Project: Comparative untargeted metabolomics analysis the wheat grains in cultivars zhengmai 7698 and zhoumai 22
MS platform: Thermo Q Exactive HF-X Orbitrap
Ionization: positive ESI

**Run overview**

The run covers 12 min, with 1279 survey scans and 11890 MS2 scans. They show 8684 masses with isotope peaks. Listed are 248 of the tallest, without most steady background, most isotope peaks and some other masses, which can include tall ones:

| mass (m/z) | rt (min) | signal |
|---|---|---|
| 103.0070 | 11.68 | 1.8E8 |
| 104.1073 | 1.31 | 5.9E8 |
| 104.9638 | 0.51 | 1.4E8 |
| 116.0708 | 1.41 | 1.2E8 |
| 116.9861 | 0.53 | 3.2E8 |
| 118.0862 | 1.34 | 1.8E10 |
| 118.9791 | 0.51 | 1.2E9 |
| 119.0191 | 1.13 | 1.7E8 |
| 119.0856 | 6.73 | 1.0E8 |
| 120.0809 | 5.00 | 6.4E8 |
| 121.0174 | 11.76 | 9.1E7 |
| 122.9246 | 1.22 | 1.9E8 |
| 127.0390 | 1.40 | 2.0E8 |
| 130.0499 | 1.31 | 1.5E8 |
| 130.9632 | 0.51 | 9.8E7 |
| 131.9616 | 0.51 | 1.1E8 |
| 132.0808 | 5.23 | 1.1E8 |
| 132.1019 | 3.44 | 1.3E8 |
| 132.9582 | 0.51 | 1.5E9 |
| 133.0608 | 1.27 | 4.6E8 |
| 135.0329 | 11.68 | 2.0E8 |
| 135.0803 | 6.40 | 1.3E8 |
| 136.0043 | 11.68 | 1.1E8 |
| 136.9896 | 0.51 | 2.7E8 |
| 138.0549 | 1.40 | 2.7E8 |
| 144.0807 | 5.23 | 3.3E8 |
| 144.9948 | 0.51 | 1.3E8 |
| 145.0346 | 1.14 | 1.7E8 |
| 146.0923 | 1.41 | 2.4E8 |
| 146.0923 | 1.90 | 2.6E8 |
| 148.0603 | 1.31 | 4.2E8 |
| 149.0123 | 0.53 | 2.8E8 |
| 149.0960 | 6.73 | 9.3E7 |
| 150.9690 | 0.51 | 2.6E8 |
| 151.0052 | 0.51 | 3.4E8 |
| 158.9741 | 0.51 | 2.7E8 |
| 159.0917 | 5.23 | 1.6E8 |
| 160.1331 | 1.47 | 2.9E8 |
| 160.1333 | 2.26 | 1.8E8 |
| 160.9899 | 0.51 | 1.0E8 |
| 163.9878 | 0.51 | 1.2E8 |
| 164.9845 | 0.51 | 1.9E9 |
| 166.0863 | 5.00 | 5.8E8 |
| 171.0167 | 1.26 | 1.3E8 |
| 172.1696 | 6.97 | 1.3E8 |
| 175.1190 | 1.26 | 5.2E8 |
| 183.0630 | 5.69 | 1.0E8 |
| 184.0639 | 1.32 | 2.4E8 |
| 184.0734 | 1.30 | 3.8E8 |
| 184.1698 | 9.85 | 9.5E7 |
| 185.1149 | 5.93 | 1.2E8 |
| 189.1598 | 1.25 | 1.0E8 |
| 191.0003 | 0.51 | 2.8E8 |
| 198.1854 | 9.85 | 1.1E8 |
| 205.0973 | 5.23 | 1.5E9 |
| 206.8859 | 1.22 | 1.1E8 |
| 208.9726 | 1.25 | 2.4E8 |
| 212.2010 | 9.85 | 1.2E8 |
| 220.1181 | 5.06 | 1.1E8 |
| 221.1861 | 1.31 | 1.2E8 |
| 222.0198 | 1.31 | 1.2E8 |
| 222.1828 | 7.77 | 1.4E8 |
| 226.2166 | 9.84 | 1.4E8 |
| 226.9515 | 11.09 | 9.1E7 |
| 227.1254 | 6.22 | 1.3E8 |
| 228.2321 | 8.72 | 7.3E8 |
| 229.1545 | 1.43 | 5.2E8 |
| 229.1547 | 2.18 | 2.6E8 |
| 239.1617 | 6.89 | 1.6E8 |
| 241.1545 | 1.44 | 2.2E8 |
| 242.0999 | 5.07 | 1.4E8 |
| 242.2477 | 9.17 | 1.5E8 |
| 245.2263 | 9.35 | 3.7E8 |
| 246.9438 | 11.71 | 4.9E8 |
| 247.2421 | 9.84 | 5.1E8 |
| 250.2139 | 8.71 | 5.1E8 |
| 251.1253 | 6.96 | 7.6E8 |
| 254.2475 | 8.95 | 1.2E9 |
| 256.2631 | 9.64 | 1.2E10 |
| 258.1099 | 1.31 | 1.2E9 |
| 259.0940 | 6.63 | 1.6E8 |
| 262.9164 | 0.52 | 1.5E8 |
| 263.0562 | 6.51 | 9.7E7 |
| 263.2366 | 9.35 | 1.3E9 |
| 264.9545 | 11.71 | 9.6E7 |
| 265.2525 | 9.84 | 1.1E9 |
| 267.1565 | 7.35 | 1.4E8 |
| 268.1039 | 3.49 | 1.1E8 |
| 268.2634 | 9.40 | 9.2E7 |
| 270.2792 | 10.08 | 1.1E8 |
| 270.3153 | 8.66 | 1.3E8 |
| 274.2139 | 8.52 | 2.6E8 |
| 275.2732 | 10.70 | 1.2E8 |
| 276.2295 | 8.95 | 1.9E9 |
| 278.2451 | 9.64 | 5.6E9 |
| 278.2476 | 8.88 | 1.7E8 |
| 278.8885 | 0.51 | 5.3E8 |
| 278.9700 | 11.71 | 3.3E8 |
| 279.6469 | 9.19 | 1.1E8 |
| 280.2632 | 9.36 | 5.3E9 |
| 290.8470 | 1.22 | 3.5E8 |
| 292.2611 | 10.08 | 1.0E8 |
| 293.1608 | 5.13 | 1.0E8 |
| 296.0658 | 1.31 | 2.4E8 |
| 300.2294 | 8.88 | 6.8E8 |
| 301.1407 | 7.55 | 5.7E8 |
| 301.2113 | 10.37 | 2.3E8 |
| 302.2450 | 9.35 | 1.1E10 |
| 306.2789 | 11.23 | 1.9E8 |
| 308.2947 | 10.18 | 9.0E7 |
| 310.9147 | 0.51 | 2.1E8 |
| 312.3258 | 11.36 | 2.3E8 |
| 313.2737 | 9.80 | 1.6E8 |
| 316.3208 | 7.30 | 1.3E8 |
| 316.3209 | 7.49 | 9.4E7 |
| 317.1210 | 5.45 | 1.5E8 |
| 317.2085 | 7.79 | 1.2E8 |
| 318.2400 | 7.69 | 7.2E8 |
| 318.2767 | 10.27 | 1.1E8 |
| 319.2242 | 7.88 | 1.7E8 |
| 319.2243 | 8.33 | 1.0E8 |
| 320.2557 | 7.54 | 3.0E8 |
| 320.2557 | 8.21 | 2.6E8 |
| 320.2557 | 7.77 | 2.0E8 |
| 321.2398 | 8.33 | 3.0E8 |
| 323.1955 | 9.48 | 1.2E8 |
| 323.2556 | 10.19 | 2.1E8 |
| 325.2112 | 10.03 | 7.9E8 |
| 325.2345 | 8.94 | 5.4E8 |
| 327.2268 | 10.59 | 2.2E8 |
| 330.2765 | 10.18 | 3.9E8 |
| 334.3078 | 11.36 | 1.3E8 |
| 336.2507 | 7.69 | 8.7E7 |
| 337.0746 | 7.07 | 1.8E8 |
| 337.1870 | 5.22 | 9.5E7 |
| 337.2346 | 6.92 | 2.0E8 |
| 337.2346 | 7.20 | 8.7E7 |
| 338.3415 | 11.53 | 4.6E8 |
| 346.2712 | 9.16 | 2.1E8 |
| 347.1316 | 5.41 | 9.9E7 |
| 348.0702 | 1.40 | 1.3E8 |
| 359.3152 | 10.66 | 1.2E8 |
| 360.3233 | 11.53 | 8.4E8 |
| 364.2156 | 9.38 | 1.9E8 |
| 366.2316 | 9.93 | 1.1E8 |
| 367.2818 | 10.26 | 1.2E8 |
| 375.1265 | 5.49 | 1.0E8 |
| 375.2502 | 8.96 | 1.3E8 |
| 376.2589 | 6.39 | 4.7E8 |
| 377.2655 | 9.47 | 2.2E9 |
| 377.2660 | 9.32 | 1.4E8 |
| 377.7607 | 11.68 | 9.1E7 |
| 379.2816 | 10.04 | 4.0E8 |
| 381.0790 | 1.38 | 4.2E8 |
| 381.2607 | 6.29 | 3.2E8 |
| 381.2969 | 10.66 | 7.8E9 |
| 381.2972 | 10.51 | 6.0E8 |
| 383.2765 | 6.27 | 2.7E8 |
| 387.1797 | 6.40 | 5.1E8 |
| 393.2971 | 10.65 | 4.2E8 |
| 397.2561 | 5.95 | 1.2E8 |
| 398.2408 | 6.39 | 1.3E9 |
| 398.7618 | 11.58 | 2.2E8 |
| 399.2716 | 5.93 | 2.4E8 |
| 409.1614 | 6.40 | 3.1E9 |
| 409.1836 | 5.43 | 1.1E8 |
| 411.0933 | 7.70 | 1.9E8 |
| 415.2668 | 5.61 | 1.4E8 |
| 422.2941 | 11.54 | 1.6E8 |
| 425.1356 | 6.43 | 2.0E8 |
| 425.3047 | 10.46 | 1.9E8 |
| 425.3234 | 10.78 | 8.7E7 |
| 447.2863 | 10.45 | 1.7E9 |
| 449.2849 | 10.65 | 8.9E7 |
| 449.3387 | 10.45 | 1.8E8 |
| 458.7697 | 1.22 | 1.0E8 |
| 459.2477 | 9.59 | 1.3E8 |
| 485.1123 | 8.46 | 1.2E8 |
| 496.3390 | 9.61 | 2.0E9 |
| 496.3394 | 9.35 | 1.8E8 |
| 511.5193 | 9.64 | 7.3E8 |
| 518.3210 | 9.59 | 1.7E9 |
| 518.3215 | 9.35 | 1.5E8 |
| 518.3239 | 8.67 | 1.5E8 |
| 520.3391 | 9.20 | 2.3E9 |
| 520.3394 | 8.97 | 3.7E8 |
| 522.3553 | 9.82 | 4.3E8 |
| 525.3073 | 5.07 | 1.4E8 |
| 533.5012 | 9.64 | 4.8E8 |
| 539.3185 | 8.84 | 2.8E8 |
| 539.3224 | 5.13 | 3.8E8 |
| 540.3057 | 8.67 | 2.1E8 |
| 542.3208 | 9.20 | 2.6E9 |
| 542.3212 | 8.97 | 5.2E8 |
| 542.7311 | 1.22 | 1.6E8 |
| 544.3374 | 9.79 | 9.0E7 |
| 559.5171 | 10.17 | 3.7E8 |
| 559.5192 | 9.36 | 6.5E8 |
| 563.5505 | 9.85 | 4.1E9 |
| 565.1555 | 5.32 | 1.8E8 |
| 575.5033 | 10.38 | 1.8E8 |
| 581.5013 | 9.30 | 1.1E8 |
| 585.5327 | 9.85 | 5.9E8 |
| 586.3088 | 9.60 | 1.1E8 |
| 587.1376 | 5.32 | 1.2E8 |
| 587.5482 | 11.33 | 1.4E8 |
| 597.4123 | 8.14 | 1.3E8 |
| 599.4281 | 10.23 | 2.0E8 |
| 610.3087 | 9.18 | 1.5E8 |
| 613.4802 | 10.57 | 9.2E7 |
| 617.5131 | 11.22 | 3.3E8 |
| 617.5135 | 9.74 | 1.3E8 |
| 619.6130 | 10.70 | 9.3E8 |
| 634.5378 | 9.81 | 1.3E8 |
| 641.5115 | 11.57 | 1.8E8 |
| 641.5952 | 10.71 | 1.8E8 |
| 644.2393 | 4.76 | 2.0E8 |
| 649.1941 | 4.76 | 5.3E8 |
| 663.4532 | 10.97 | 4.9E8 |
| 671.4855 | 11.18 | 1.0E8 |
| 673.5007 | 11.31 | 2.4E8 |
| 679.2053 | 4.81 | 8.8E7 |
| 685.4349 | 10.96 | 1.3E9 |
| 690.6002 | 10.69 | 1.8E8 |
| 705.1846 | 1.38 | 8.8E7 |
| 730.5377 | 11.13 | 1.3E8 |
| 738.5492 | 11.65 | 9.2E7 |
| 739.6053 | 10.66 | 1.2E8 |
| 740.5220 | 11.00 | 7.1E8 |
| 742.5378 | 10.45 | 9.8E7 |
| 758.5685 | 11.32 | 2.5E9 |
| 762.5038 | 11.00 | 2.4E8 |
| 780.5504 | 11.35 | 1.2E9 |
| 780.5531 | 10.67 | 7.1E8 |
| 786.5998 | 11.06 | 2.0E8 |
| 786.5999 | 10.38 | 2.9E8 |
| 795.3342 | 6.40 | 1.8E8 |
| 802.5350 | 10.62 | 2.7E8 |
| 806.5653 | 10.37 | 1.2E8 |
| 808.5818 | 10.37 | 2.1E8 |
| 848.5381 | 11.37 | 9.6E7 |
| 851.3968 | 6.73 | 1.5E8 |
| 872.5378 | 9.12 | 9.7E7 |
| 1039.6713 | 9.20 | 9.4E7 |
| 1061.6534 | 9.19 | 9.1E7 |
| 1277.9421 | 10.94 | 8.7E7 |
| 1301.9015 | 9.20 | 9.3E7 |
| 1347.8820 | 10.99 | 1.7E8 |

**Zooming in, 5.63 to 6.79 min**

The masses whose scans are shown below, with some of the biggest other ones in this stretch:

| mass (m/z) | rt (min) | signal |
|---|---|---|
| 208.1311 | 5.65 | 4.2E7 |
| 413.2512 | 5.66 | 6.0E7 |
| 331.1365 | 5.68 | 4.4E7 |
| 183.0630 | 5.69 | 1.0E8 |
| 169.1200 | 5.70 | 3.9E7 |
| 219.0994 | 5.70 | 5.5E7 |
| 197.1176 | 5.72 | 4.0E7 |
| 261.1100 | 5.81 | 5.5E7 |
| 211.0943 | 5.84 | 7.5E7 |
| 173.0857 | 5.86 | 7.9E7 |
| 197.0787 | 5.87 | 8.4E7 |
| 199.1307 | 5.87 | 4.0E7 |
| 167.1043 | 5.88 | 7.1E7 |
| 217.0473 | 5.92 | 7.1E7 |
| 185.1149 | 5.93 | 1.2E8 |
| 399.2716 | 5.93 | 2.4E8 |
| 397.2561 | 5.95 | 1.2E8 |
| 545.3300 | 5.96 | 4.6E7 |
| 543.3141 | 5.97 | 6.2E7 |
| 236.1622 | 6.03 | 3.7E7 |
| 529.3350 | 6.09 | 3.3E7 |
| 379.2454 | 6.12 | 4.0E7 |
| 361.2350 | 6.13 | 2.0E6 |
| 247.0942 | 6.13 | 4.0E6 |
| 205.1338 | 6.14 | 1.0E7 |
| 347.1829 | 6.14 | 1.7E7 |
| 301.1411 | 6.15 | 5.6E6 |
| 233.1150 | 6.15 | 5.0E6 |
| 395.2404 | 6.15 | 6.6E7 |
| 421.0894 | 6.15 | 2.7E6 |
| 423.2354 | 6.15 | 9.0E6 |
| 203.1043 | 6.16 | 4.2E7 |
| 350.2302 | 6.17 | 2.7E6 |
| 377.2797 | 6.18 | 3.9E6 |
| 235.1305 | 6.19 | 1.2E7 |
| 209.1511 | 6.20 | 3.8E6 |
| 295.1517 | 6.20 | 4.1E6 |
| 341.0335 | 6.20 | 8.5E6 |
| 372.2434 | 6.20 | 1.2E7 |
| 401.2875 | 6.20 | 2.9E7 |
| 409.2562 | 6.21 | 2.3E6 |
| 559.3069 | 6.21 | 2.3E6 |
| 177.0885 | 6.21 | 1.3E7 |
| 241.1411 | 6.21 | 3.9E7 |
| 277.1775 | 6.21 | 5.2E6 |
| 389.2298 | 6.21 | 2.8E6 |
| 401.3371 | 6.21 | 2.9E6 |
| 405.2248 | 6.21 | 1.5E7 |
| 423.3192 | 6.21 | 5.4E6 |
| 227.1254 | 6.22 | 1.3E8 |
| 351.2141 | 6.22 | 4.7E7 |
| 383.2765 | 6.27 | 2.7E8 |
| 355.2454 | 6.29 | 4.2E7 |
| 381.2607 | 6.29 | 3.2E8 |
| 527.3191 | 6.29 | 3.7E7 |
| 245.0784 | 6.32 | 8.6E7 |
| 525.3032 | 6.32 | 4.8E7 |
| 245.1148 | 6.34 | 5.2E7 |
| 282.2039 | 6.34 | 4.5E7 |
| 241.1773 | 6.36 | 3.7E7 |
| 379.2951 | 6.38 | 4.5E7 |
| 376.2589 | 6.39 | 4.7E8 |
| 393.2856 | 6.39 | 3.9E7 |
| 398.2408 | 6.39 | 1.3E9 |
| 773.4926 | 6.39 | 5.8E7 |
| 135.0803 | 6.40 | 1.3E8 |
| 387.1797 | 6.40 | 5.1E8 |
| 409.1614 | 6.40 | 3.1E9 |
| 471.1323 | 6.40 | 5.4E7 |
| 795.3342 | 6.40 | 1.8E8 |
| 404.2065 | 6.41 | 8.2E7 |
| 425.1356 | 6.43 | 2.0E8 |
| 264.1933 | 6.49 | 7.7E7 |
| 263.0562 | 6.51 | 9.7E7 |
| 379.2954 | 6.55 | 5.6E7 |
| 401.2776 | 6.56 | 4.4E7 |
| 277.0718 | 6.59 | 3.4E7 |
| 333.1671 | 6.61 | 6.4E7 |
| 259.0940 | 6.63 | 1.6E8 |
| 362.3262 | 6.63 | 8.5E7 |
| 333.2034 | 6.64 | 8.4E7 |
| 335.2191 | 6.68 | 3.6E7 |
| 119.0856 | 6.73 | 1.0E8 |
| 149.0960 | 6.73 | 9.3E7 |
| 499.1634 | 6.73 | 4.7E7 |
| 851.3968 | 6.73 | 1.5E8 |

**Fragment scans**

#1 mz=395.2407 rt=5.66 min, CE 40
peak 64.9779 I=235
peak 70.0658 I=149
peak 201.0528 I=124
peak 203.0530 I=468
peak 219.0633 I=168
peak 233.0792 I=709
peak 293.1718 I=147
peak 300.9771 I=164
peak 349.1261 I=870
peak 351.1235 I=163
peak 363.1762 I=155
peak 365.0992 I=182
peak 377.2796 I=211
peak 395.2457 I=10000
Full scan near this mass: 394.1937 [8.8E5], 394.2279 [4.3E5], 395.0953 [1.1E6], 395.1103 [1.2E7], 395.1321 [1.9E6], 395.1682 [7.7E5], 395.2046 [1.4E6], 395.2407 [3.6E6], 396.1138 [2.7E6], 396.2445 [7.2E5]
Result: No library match. No formula scored well. Small ions: 70.0658 C4H8N+. Possible markers: 70.0658 (proline immonium). The spectrum may be mixed.

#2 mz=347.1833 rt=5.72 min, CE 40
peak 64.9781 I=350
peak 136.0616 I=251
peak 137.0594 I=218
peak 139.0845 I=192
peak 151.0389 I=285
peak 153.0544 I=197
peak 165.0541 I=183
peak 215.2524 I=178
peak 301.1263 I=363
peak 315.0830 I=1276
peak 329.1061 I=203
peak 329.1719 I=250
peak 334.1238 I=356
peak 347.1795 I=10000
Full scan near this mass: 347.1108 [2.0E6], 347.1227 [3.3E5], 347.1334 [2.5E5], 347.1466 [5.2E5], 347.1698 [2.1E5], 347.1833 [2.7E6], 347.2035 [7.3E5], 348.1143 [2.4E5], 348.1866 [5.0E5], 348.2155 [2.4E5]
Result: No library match. No formula scored well. The spectrum may be mixed.

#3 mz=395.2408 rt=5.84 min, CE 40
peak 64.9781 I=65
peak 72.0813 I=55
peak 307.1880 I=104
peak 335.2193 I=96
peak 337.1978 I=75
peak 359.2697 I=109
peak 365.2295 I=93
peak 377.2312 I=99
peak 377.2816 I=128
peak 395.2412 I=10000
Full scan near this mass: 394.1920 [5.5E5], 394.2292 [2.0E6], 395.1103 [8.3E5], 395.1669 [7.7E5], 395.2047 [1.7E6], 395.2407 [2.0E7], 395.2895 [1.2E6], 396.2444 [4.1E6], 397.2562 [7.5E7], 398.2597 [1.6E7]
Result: Ion formula probably C20H36NaO6+.

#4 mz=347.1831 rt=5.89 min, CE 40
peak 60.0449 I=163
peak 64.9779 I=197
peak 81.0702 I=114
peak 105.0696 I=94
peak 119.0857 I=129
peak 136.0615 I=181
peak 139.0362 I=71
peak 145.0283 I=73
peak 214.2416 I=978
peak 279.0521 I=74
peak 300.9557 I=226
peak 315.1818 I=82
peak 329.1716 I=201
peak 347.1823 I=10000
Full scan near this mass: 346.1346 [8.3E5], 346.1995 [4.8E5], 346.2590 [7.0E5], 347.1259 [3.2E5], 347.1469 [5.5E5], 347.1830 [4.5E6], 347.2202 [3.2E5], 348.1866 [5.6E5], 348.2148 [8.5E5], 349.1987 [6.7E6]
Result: Ion formula probably C18H28NaO5+. This ion alone may not settle the call.

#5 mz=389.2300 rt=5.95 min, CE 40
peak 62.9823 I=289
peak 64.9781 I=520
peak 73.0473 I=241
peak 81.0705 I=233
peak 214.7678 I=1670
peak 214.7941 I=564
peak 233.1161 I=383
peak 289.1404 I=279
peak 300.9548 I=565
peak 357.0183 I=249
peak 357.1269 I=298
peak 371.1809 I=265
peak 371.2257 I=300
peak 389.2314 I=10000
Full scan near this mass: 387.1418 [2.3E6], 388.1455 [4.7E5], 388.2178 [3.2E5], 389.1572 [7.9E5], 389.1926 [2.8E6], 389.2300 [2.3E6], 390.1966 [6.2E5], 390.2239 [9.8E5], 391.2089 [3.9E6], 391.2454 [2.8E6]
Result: Composition C21H34NaO5+; not identified further. This ion alone may not settle the call. The spectrum may be mixed.

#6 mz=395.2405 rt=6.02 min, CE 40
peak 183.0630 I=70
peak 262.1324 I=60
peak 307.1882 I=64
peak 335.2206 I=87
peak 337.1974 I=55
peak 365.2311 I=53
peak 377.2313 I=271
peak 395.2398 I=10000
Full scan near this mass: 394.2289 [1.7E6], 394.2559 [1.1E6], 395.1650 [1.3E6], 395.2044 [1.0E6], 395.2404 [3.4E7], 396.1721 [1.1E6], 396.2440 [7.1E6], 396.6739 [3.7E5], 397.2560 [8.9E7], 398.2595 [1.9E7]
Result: Composition C20H36NaO6+; not identified further. (p = 0.92).
Annotated peaks:
  183.0630 C7H12NaO4+
  307.1882 C16H28NaO4+ loss of C4H8O2
  335.2206 C18H32NaO4+ loss of C2H4O2
  365.2311 C19H34NaO5+ loss of CH2O
  377.2313 C20H34NaO5+ loss of H2O
  395.2398 precursor

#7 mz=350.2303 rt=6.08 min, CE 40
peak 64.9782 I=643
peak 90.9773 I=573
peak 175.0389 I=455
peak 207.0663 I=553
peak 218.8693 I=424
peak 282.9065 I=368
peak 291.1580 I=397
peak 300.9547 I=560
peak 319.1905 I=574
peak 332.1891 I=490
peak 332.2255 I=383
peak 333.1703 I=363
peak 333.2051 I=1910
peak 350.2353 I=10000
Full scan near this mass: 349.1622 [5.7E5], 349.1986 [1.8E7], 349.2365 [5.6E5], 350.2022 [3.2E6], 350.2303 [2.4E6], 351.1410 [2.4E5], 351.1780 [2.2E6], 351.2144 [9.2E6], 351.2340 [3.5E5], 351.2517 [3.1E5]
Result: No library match. No formula scored well. Mass differences fit NH3 to 333.2051. The spectrum may be mixed.

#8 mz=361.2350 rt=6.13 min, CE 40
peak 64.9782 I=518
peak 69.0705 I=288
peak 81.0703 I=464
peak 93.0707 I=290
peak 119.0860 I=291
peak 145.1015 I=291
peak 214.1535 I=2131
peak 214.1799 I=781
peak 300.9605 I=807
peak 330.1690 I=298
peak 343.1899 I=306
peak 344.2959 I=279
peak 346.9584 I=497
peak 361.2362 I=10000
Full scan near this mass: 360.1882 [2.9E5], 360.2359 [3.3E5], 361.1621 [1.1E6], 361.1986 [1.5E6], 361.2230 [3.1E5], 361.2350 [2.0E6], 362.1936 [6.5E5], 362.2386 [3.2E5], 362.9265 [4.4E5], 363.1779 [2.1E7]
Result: Composition C20H34NaO4+; not identified further. This ion alone may not settle the call. The spectrum may be mixed.

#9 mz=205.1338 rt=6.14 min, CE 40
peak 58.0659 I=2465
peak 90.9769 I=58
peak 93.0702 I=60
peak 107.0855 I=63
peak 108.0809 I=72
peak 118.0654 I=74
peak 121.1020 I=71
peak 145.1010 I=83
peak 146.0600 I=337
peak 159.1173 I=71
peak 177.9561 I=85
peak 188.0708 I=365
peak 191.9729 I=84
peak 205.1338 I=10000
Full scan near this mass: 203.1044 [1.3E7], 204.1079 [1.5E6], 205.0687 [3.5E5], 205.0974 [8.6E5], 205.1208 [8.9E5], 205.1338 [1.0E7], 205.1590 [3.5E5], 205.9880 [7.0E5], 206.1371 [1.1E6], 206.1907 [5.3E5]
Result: Likely formula C12H16N2O ([M+H]+, ion C12H17N2O+). (p = 0.86).
Possible structures for C12H16N2O [M+H]+ (probability):
  0.17 N-Methylcytisine, CN1CC2CC(C1)c1cccc(=O)n1C2
  0.83 none of these
Annotated peaks:
  58.0659 C3H8N+ loss of C9H9NO
  146.0600 C9H8NO+ loss of C3H9N
  205.1338 precursor

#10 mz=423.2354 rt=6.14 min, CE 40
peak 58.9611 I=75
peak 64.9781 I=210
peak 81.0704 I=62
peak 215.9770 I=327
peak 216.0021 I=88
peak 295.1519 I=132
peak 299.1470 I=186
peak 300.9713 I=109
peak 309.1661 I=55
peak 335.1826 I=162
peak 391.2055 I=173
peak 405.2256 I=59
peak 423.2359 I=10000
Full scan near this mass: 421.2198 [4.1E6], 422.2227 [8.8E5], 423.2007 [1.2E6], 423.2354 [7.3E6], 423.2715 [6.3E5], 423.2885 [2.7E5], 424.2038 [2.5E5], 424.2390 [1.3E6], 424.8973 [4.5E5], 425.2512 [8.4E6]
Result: Ion formula probably C21H36NaO7+. This ion alone may not settle the call.

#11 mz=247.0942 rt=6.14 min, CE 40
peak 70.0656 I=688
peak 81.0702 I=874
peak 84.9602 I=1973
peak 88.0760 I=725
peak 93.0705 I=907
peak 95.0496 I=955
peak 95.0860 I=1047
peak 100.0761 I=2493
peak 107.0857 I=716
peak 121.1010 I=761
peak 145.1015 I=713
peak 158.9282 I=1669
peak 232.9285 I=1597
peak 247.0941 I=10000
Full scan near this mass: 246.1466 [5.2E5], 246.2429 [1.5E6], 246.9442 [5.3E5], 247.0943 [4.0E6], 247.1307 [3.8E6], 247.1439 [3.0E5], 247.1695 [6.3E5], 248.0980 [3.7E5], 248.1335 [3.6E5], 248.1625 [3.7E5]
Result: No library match. No formula scored well. Small ions: 145.1015 C11H13+, 121.1010 C9H13+, 107.0857 C8H11+, 100.0761 C5H10NO+, 95.0860 C7H11+, 95.0496 C6H7O+, 93.0705 C7H9+, 88.0760 C4H10NO+, 81.0702 C6H9+, 70.0656 C4H8N+. Possible markers: 70.0656 (proline immonium). The spectrum may be mixed.

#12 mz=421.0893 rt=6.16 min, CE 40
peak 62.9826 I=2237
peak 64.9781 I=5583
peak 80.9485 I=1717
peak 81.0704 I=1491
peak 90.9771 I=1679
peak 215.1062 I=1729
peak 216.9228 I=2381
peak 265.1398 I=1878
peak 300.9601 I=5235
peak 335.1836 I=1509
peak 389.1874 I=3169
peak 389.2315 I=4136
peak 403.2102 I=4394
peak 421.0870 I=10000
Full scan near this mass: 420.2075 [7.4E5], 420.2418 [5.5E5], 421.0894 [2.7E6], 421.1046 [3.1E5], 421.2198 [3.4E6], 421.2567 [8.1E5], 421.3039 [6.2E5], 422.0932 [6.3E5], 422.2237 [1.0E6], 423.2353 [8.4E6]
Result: Composition C21H18NaO8+; not identified further. This ion alone may not settle the call. The spectrum may be mixed.

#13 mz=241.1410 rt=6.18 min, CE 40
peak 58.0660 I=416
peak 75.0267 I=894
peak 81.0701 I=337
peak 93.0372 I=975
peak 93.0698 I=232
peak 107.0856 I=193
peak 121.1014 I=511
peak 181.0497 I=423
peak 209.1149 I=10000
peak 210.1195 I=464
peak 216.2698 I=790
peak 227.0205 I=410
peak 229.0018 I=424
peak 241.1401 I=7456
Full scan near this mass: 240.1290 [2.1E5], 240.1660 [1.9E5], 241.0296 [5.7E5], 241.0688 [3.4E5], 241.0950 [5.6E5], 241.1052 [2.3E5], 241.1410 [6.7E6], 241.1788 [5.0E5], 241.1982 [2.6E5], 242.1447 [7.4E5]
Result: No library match. No formula scored well. Mass differences fit CH4O to 209.1149.

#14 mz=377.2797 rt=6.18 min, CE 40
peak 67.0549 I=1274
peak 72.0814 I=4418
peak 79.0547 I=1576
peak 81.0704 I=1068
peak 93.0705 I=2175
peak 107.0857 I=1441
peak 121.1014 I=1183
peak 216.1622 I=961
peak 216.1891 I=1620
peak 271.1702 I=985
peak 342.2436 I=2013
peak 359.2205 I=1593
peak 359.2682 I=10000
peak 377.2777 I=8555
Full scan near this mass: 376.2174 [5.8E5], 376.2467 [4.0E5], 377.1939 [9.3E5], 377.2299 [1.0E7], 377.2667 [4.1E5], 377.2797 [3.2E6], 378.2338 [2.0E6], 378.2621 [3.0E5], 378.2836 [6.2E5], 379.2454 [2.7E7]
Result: Likely formula C22H36N2O3 ([M+H]+, ion C22H37N2O3+). (p = 0.91) The spectrum may be mixed.
Annotated peaks:
  67.0549 C5H7+
  72.0814 C4H10N+
  79.0547 C6H7+
  81.0704 C6H9+
  93.0705 C7H9+
  107.0857 C8H11+
  121.1014 C9H13+
  342.2436 C22H32NO2+ loss of H2O + NH3
  377.2777 precursor

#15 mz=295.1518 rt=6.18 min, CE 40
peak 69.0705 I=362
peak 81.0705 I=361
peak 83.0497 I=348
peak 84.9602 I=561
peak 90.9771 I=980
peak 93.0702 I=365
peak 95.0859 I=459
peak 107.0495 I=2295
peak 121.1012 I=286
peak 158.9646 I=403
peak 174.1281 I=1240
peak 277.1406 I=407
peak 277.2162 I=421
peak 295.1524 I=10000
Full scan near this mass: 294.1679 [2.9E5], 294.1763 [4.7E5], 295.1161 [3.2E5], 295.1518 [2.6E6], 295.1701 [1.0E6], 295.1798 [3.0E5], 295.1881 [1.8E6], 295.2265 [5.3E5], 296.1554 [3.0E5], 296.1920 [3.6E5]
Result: Elutes with scan 10, whose fragments include this mass, so it may be a piece broken off in the ion source. From this scan alone: Likely formula C14H24O5 ([M+Na]+, ion C14H24NaO5+). (p = 0.90).
Annotated peaks:
  69.0705 C5H9+
  81.0705 C6H9+
  83.0497 C5H7O+
  93.0702 C7H9+
  95.0859 C7H11+
  107.0495 C7H7O+
  121.1012 C9H13+ loss of C5H11NaO5
  277.1406 C14H22NaO4+ loss of H2O
  295.1524 precursor

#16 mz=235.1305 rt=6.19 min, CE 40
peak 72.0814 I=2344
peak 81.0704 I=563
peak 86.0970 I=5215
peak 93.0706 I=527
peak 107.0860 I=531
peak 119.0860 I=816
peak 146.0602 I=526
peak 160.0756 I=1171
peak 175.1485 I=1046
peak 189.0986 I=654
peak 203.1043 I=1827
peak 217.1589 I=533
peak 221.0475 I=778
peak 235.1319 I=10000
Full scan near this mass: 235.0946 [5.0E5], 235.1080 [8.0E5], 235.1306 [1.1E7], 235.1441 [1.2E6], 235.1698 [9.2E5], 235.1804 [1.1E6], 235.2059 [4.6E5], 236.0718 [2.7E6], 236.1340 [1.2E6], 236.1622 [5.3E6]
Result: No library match. No formula scored well. Mass differences fit CH4O to 203.1043. Small ions: 107.0860 C8H11+, 93.0706 C7H9+, 86.0970 C5H12N+, 81.0704 C6H9+, 72.0814 C4H10N+. Possible markers: 86.0970 (leucine or isoleucine immonium).

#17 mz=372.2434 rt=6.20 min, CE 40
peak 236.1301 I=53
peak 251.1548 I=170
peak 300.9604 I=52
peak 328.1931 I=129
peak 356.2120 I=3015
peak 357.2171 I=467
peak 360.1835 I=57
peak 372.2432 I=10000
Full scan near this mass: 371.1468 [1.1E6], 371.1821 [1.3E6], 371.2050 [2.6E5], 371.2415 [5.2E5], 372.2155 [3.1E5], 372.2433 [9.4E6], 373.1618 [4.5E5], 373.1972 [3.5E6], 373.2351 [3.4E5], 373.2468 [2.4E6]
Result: [M]+ of C25H30N3, probably Gentian violet cation, CN(C)c1ccc(C(=C2C=CC(=[N+](C)C)C=C2)c2ccc(N(C)C)cc2)cc1. (p = 0.89). Likely class: Benzene and substituted derivatives.
Possible structures (probability):
  0.89 Gentian violet cation, CN(C)c1ccc(C(=C2C=CC(=[N+](C)C)C=C2)c2ccc(N(C)C)cc2)cc1 as [M]+
  0.04 methylrosaniline, CN(C)c1ccc(C(O)(c2ccc(N(C)C)cc2)c2ccc(N(C)C)cc2)cc1 as [M+H-H2O]+
  0.07 none of these
Annotated peaks:
  251.1548 C17H19N2+ loss of C8H11N
  356.2120 C24H26N3+ loss of CH4
  372.2432 precursor

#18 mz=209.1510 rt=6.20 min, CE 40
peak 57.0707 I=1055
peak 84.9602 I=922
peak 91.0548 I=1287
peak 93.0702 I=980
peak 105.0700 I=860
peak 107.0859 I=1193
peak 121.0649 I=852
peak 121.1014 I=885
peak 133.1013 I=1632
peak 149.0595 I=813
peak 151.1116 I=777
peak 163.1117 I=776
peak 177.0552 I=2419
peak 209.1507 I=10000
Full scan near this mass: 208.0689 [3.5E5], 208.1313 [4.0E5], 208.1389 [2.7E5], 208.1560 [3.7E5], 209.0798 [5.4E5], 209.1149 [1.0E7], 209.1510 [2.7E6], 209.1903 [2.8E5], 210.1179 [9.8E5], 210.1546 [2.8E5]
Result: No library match. No formula scored well. Small ions: 133.1013 C10H13+, 57.0707 C4H9+. The spectrum may be mixed.

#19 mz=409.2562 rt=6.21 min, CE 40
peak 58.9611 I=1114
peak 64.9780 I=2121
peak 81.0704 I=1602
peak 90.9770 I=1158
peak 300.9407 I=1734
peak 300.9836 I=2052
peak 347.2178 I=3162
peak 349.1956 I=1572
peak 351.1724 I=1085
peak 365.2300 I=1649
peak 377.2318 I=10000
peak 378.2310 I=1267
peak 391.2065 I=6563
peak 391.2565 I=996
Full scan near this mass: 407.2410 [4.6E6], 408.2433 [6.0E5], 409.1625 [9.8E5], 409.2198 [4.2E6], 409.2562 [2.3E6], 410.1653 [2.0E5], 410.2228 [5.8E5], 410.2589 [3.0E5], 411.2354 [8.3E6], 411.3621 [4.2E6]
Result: Ion formula probably C21H38NaO6+. The spectrum may be mixed.

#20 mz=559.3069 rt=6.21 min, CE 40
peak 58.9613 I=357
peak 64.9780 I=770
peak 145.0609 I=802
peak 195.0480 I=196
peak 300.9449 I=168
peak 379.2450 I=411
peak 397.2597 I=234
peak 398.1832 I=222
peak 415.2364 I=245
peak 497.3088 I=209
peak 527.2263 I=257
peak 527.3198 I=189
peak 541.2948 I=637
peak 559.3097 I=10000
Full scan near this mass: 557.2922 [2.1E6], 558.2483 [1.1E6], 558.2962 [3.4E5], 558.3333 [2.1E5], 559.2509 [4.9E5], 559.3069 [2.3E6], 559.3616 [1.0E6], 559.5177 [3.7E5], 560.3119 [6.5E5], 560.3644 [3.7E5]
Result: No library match. No formula scored well. Mass differences fit C6H12O6 to 379.2450. Small ions: 145.0609 C5H9N2O3+.

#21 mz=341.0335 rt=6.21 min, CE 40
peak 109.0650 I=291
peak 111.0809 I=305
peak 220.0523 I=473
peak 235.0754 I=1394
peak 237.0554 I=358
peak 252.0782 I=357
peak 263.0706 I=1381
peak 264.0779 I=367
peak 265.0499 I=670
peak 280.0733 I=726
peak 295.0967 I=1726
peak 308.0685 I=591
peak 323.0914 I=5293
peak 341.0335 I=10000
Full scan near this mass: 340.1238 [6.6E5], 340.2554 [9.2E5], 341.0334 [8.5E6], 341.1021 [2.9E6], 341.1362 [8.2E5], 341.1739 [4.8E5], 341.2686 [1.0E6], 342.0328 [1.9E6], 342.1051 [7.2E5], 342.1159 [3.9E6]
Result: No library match. No formula scored well. Small ions: 111.0809 C7H11O+, 109.0650 C7H9O+.

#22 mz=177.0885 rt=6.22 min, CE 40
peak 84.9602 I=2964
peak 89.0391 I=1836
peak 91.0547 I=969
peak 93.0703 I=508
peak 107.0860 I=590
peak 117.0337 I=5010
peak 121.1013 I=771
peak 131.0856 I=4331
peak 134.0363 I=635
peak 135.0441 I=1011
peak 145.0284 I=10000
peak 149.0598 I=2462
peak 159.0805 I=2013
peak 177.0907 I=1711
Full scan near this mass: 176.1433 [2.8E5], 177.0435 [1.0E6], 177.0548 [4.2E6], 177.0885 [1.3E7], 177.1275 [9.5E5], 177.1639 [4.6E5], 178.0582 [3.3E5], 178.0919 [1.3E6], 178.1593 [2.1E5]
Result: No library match. No formula scored well. Small ions: 121.1013 C9H13+, 107.0860 C8H11+, 93.0703 C7H9+.

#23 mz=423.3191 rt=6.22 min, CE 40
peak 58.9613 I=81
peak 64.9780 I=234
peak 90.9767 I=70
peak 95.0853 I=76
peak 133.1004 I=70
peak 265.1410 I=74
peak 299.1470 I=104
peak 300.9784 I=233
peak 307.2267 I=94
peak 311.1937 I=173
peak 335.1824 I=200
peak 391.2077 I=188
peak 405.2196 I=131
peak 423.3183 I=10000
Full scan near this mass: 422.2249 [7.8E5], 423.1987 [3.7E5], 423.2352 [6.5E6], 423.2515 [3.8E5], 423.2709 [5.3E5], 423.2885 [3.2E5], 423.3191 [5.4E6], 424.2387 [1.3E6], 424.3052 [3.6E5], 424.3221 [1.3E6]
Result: Composition C22H44N2NaO4+; not identified further. This ion alone may not settle the call. The spectrum may be mixed.

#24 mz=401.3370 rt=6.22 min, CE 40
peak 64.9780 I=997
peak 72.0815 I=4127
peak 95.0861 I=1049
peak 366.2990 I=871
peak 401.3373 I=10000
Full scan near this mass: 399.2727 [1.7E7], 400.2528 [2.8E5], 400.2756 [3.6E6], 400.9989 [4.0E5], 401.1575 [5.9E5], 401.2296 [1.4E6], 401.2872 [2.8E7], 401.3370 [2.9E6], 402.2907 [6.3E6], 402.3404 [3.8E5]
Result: Likely formula C22H44N2O4 ([M+H]+, ion C22H45N2O4+). This scan alone may not settle the call. (p = 0.90) The spectrum may be mixed.
Annotated peaks:
  72.0815 C4H10N+
  95.0861 C7H11+
  401.3373 precursor

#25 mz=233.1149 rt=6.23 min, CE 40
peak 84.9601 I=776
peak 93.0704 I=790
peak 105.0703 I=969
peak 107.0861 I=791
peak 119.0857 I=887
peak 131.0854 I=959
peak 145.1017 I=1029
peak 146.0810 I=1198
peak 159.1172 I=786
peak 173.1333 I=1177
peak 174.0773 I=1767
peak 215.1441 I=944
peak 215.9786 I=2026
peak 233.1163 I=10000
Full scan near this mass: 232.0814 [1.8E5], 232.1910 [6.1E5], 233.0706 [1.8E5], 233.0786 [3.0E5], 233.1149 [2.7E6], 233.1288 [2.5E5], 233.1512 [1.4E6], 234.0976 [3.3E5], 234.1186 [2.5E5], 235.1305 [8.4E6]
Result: Likely formula C12H18O3 ([M+Na]+, ion C12H18NaO3+). This scan alone may not settle the call. (p = 0.72).
Annotated peaks:
  93.0704 C7H9+ loss of C5H9NaO3
  105.0703 C8H9+ loss of C4H9NaO3
  107.0861 C8H11+ loss of C4H7NaO3
  119.0857 C9H11+ loss of C3H7NaO3
  131.0854 C10H11+
  145.1017 C11H13+
  159.1172 C12H15+
  233.1163 precursor

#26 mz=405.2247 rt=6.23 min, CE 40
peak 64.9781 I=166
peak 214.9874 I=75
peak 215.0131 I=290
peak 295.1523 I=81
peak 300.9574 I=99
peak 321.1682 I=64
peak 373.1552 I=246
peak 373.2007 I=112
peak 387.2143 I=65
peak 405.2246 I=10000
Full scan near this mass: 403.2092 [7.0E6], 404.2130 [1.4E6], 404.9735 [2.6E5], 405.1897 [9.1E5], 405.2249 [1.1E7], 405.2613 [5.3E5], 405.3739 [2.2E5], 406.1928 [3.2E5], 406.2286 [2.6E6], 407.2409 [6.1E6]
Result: Appears at about the same time as scan 10, whose fragments include this mass, so it may be a piece broken off in the ion source. From this scan alone: Ion formula probably C21H34NaO6+.

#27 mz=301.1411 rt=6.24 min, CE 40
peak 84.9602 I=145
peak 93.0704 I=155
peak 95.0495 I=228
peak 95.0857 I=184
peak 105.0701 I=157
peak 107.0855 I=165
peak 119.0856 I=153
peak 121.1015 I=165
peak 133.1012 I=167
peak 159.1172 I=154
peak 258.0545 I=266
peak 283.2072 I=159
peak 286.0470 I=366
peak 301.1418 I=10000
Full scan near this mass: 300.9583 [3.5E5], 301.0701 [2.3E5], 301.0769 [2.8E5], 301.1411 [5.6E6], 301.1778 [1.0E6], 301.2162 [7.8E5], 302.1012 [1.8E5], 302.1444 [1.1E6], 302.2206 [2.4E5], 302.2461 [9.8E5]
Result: Ion formula probably C16H22NaO4+. (p = 0.59).
Annotated peaks:
  93.0704 C7H9+
  95.0495 C6H7O+
  95.0857 C7H11+
  105.0701 C8H9+ loss of C8H13NaO4
  107.0855 C8H11+ loss of C8H11NaO4
  119.0856 C9H11+ loss of C7H11NaO4
  121.1015 C9H13+ loss of C7H9NaO4
  133.1012 C10H13+ loss of C6H9NaO4
  159.1172 C12H15+ loss of C4H7NaO4
  301.1418 precursor

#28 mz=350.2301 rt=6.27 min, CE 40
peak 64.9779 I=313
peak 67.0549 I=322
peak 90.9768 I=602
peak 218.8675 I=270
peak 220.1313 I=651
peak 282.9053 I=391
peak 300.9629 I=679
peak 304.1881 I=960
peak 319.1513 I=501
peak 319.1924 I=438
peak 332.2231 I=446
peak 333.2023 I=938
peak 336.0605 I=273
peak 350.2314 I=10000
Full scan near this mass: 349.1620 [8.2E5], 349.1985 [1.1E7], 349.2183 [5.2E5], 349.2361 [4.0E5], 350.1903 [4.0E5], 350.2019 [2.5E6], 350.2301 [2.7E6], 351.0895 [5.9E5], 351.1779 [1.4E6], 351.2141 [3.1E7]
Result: Ion formula probably C18H33NNaO4+. This ion alone may not settle the call. The spectrum may be mixed.

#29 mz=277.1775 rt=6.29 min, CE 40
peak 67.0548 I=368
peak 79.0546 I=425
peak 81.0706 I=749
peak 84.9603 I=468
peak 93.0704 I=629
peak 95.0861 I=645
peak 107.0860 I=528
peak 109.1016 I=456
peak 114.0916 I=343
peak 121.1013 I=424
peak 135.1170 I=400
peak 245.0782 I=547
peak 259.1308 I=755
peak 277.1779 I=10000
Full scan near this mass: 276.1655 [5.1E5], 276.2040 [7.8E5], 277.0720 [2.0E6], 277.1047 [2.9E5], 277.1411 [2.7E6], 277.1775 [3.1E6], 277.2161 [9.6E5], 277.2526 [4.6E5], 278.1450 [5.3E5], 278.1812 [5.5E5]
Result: Likely formula C15H26O3 ([M+Na]+, ion C15H26NaO3+). This scan alone may not settle the call. (p = 0.76) The spectrum may be mixed.
Annotated peaks:
  67.0548 C5H7+
  79.0546 C6H7+ loss of C9H19NaO3
  81.0706 C6H9+ loss of C9H17NaO3
  93.0704 C7H9+ loss of C8H17NaO3
  95.0861 C7H11+ loss of C8H15NaO3
  107.0860 C8H11+ loss of C7H15NaO3
  109.1016 C8H13+ loss of C7H13NaO3
  121.1013 C9H13+ loss of C6H13NaO3
  135.1170 C10H15+ loss of C5H11NaO3
  277.1779 precursor

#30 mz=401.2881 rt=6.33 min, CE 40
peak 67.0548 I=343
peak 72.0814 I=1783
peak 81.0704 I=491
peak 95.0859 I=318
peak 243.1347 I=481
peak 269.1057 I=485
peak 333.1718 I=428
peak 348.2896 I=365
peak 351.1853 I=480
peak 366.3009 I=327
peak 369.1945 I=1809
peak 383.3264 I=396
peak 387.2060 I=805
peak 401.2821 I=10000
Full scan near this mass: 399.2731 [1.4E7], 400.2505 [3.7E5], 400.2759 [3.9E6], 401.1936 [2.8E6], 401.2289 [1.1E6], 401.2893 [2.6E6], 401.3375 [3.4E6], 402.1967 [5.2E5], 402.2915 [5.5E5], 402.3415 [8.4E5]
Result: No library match. No formula scored well. Small ions: 95.0859 C7H11+, 81.0704 C6H9+, 72.0814 C4H10N+, 67.0548 C5H7+. The spectrum may be mixed.

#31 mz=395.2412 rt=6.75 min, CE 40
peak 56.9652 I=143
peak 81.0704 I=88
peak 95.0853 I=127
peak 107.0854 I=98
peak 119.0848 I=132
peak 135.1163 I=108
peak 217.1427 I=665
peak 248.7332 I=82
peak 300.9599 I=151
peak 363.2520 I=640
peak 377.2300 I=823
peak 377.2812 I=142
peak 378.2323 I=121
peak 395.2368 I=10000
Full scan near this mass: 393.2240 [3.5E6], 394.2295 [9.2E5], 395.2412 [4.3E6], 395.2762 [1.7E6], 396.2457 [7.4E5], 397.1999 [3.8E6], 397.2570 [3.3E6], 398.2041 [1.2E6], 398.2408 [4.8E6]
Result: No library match. No formula scored well. Small ions: 107.0854 C8H11+, 95.0853 C7H11+, 81.0704 C6H9+.

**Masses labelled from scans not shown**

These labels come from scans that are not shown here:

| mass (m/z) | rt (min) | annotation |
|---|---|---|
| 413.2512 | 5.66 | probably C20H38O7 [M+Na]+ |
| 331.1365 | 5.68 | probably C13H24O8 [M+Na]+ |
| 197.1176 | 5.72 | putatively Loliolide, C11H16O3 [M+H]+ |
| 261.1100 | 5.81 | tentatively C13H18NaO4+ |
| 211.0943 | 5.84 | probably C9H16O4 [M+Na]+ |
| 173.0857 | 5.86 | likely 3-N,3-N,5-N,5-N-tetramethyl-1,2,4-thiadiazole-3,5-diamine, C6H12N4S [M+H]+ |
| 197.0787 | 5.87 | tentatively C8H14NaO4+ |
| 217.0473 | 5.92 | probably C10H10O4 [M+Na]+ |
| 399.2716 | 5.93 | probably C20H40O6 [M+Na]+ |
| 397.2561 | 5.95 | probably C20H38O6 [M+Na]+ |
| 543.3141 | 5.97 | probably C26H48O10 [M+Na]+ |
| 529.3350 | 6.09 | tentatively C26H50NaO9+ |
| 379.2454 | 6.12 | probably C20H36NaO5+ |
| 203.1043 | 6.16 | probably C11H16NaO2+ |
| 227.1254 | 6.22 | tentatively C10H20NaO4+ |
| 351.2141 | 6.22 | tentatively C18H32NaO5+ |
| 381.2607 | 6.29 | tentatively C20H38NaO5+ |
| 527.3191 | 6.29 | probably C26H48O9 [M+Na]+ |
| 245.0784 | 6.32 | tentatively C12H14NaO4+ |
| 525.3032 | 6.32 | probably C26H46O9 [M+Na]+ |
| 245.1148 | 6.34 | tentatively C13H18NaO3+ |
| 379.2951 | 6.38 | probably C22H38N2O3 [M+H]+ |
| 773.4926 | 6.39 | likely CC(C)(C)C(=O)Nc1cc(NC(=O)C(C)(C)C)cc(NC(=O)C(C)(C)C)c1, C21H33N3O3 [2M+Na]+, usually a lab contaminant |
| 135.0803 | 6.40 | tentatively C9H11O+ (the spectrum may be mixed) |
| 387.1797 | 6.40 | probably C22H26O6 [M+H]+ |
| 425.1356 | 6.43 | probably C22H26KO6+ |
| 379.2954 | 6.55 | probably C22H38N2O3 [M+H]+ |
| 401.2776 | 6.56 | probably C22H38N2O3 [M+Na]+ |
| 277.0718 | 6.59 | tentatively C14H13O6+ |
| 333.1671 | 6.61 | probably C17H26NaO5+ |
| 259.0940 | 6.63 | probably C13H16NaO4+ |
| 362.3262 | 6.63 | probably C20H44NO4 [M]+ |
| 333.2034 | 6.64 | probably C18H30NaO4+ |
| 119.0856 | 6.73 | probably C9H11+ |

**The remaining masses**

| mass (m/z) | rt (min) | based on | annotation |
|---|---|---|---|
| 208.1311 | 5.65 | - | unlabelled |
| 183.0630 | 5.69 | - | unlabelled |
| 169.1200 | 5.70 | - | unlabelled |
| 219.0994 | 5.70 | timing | probably [M+Na]+ of the molecule that gives 197.1176 (putatively Loliolide) |
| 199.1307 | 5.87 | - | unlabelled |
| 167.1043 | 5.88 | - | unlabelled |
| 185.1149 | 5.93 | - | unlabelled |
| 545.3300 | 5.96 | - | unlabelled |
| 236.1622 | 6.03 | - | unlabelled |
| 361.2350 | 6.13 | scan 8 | probably C20H34NaO4+ (the spectrum may be mixed) |
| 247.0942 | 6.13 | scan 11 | unlabelled |
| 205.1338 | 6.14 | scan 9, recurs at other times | probably C12H16N2O [M+H]+ (perhaps background, or a peak's tail) |
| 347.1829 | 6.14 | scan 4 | tentatively C18H28NaO5+ |
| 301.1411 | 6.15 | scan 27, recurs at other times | tentatively C16H22NaO4+ (perhaps background, or a peak's tail) |
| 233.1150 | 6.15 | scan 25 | probably C12H18O3 [M+Na]+ |
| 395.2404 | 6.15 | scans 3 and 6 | tentatively C20H36NaO6+ |
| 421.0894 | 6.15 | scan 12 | probably C21H18NaO8+ (the spectrum may be mixed) |
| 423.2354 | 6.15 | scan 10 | tentatively C21H36NaO7+ |
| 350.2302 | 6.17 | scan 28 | tentatively C18H33NNaO4+ (the spectrum may be mixed) |
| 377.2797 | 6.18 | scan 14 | probably C22H36N2O3 [M+H]+ (the spectrum may be mixed) |
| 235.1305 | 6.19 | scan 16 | unlabelled |
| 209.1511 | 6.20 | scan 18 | unlabelled |
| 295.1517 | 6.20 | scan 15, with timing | C14H24NaO5+, probably an in-source fragment of the molecule that gives 405.2248 (tentatively C21H34NaO6+) |
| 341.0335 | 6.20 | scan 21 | unlabelled |
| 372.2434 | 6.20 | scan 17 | likely Gentian violet cation, C25H30N3 [M]+, usually a lab contaminant |
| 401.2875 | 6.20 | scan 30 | unlabelled |
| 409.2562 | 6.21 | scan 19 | tentatively C21H38NaO6+ (the spectrum may be mixed) |
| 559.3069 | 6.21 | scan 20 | unlabelled |
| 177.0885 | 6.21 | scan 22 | unlabelled |
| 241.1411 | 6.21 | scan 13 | unlabelled |
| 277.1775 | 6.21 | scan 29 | probably C15H26O3 [M+Na]+ (the spectrum may be mixed) |
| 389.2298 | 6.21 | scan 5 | probably C21H34NaO5+ (the spectrum may be mixed) |
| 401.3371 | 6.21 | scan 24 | probably C22H44N2O4 [M+H]+ (the spectrum may be mixed) |
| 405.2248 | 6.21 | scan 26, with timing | C21H34NaO6+, probably an in-source fragment of the molecule that gives 423.2354 (tentatively C21H36NaO7+) |
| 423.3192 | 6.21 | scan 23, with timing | probably [M+Na]+ of the molecule that gives 401.3371 (C22H44N2O4) |
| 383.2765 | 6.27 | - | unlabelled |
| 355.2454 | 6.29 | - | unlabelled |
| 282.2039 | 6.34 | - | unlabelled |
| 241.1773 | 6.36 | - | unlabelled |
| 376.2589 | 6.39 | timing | probably [M+H]+ of the molecule that gives 773.4926 (C21H33N3O3), usually a lab contaminant |
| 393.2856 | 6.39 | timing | probably [M+NH4]+ of the molecule that gives 773.4926 (C21H33N3O3), usually a lab contaminant |
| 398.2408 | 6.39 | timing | probably [M+Na]+ of the molecule that gives 773.4926 (C21H33N3O3), usually a lab contaminant |
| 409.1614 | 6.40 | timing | probably [M+Na]+ of the molecule that gives 387.1797 (C22H26O6) |
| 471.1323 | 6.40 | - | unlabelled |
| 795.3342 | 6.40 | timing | probably [2M+Na]+ of the molecule that gives 387.1797 (C22H26O6) |
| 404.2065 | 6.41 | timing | probably [M+NH4]+ of the molecule that gives 387.1797 (C22H26O6) |
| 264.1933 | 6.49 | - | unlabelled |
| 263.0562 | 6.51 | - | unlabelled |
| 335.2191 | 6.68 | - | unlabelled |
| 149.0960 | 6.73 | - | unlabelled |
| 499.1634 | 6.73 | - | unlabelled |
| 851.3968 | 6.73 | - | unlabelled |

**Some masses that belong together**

- At 5.72 min, 2 masses probably come from one molecule, putatively Loliolide (C11H16O3): 197.1176 [M+H]+ and 219.0994 [M+Na]+.
- At 6.21 min, 2 masses probably come from one molecule, C22H44N2O4: 401.3371 [M+H]+ and 423.3192 [M+Na]+.
- At 6.39 min, 4 masses probably come from one molecule, likely CC(C)(C)C(=O)Nc1cc(NC(=O)C(C)(C)C)cc(NC(=O)C(C)(C)C)c1 (C21H33N3O3), usually a lab contaminant: 773.4926 [2M+Na]+, 376.2589 [M+H]+, 398.2408 [M+Na]+ and 393.2856 [M+NH4]+.
- At 6.40 min, 4 masses probably come from one molecule, C22H26O6: 387.1797 [M+H]+, 409.1614 [M+Na]+, 404.2065 [M+NH4]+ and 795.3342 [2M+Na]+.